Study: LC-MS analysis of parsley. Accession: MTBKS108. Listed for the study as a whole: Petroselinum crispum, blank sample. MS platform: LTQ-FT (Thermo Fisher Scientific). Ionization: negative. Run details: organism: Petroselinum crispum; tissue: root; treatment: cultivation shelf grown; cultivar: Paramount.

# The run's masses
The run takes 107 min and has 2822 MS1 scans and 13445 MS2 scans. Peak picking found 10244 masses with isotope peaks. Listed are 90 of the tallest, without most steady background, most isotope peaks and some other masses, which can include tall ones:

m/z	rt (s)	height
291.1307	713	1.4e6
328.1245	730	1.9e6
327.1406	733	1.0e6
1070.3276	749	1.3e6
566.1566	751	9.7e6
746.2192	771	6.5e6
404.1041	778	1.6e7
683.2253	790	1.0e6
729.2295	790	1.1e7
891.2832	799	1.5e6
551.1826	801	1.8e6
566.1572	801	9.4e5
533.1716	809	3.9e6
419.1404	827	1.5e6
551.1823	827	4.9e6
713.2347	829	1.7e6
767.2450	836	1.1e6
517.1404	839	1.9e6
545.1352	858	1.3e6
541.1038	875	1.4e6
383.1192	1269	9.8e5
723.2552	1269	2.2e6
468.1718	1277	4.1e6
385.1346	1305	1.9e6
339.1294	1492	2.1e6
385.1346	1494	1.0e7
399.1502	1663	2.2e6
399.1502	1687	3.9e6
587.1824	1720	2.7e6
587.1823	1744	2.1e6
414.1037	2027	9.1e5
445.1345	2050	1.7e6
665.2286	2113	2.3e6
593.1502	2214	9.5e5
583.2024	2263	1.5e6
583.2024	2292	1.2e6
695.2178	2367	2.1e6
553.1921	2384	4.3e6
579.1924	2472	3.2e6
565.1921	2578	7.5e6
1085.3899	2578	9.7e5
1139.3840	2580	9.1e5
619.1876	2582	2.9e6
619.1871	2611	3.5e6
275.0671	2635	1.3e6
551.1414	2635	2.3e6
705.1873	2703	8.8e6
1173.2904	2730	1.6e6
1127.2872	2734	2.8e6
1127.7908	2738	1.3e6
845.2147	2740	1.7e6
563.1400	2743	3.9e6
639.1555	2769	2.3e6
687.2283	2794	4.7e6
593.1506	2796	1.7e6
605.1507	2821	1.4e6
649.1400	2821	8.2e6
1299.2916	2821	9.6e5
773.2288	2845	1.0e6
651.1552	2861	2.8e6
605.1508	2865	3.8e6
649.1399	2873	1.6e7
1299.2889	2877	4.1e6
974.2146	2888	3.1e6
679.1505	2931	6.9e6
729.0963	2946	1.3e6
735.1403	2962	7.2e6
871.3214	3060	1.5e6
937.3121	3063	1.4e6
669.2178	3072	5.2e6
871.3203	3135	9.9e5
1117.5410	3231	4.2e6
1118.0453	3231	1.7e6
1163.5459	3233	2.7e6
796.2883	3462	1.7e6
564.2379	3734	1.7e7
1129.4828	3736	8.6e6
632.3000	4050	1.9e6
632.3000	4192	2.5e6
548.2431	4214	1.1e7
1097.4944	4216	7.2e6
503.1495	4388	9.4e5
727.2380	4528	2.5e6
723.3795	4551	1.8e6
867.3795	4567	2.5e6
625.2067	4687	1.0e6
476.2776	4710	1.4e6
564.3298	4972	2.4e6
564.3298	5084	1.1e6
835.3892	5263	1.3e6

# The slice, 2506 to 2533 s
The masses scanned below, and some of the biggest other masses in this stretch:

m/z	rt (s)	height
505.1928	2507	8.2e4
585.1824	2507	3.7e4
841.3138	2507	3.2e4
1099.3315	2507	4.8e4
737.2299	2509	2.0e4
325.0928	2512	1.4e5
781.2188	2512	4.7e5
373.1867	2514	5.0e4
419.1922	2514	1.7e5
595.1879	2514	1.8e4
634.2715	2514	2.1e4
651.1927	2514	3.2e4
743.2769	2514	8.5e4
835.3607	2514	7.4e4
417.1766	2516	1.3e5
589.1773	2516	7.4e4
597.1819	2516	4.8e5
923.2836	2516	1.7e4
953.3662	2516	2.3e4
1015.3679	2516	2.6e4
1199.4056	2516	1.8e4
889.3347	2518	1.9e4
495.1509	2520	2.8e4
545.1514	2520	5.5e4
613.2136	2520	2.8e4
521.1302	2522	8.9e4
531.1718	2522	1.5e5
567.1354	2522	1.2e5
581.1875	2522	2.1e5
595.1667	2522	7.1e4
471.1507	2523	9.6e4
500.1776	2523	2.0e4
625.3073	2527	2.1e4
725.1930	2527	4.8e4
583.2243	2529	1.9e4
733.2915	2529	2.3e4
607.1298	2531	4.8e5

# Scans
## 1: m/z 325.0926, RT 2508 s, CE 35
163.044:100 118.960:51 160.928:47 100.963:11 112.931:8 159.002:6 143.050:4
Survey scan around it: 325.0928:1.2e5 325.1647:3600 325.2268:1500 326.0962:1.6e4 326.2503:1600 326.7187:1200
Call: Ion formula probably C15H17O8-. This scan alone may not settle the call. Some main peaks are unassigned, so the spectrum may be mixed.

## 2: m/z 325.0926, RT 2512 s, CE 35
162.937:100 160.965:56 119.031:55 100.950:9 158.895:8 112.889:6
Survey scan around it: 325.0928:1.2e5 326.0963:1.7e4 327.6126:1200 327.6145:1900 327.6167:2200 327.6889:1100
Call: Ion formula probably C15H17O8-. Some main peaks are unassigned, so the spectrum may be mixed.

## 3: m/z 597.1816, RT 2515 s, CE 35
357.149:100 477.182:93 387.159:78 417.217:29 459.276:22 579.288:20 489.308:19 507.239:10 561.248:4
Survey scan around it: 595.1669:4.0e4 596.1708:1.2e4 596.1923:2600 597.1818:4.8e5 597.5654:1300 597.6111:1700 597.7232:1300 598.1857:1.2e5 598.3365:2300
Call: Tentative formulas, best first: C19H39N2O15P2-, score 0.09.

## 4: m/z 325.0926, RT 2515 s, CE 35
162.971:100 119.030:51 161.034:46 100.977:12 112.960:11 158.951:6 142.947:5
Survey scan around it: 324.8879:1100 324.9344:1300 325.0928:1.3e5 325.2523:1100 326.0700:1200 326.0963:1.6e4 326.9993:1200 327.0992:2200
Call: Ion formula probably C15H17O8-. This scan alone may not settle the call. Some main peaks are unassigned, so the spectrum may be mixed.

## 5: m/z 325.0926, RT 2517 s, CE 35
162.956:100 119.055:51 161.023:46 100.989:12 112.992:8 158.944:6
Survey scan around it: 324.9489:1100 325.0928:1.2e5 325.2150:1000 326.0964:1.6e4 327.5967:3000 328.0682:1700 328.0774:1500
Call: Ion formula probably C15H17O8-. Some main peaks are unassigned, so the spectrum may be mixed.

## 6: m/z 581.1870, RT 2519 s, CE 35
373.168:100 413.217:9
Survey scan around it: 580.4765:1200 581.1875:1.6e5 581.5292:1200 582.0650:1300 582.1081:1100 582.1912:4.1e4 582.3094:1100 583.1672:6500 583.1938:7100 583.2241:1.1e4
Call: Ion formula probably C27H33O14-. This scan alone may not settle the call.

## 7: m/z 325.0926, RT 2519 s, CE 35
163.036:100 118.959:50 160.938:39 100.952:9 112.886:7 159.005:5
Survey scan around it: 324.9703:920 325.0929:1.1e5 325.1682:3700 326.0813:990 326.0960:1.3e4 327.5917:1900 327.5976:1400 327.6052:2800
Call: Ion formula probably C15H17O8-. This ion alone may not settle the call. Some main peaks are unassigned, so the spectrum may be mixed.

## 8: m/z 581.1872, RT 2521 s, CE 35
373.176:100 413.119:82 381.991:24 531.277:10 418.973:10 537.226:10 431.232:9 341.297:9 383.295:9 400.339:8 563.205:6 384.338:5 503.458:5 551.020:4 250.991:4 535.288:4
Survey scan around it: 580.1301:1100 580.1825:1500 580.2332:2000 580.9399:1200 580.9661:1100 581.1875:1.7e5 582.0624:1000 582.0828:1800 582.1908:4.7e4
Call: Ion formula probably C27H33O14-. This scan alone may not settle the call. Some main peaks are unassigned, so the spectrum may be mixed.

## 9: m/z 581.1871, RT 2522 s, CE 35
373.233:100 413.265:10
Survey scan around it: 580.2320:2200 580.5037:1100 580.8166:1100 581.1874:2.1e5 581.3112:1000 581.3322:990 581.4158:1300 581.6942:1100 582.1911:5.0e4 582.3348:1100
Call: Ion formula probably C27H33O14-. This scan alone may not settle the call. Some main peaks are unassigned, so the spectrum may be mixed.

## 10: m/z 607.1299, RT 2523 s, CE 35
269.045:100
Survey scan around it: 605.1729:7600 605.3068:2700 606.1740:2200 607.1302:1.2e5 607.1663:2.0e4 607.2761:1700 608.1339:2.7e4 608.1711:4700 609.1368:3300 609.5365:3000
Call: Ion formula probably C27H27O16-.
Annotated peaks: 269.045 C15H9O5-

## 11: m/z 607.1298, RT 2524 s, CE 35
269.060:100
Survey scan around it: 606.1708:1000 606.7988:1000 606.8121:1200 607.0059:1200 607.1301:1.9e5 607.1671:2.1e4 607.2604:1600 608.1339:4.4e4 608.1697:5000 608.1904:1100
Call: Ion formula probably C27H27O16-.

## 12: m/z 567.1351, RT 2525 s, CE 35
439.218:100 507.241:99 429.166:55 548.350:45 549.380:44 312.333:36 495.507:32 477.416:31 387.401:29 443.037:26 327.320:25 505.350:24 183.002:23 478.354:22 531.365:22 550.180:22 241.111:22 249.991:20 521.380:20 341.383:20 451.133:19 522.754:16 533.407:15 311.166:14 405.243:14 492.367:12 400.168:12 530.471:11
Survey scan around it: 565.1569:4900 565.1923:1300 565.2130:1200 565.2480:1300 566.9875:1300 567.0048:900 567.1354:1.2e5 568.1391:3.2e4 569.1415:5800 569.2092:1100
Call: Ion formula probably C25H27O15-. This ion alone may not settle the call. Some main peaks are unassigned, so the spectrum may be mixed.

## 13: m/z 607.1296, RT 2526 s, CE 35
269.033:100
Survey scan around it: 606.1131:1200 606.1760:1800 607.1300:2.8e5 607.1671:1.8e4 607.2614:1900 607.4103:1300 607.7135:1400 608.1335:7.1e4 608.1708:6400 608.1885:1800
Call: Ion formula probably C27H27O16-. This scan alone may not settle the call.

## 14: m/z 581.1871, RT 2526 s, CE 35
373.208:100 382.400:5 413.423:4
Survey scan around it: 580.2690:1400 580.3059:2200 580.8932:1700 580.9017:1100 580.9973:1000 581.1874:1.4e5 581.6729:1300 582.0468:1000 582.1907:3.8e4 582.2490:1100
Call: Ion formula probably C27H33O14-. This scan alone may not settle the call. Some main peaks are unassigned, so the spectrum may be mixed.

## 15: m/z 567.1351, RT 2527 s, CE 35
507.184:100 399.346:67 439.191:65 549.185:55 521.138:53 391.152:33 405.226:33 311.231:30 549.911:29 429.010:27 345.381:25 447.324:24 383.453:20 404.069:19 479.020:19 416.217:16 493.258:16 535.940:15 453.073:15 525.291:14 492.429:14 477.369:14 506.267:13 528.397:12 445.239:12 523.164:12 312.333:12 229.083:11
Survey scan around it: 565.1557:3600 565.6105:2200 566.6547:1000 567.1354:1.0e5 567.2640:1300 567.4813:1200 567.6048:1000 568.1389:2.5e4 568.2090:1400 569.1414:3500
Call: Ion formula probably C25H27O15-. Some main peaks are unassigned, so the spectrum may be mixed.

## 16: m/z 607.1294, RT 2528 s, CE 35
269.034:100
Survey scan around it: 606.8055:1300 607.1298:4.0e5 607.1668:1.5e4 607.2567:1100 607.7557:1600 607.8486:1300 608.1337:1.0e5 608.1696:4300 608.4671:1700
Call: Ion formula probably C27H27O16-. This scan alone may not settle the call. Some main peaks are unassigned, so the spectrum may be mixed.

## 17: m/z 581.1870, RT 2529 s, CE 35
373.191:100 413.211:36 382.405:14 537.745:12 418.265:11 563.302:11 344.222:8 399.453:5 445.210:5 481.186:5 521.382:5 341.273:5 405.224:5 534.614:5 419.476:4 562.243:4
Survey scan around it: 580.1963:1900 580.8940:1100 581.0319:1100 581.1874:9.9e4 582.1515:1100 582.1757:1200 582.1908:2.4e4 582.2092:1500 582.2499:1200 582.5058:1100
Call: Ion formula probably C27H33O14-. This scan alone may not settle the call. Some main peaks are unassigned, so the spectrum may be mixed.

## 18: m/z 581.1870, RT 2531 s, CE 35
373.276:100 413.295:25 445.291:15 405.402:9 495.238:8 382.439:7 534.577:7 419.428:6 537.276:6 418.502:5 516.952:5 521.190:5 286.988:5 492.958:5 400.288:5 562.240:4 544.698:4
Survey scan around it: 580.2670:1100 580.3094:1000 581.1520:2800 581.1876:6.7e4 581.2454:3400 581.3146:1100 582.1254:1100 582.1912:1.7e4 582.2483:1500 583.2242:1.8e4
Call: Ion formula probably C27H33O14-. Some main peaks are unassigned, so the spectrum may be mixed.

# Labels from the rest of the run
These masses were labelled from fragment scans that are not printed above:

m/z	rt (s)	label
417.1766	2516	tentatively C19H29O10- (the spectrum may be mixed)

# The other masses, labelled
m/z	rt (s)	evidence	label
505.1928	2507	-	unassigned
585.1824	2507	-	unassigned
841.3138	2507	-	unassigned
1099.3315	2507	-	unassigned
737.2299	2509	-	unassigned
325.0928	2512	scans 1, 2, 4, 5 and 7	tentatively C15H17O8- (the spectrum may be mixed)
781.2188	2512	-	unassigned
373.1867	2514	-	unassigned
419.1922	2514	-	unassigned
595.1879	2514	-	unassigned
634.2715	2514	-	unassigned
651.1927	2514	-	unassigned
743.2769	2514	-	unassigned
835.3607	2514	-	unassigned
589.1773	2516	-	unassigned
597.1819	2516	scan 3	unassigned
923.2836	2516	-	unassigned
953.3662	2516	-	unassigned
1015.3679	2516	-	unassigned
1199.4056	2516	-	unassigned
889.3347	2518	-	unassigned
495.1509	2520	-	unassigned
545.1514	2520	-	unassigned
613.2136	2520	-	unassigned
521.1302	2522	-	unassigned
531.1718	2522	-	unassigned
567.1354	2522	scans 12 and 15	tentatively C25H27O15- (the spectrum may be mixed)
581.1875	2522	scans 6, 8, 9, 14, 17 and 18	tentatively C27H33O14-
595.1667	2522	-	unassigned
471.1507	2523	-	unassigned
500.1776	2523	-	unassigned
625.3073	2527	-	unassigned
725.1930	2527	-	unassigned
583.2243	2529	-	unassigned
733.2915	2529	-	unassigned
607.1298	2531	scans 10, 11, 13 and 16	tentatively C27H27O16-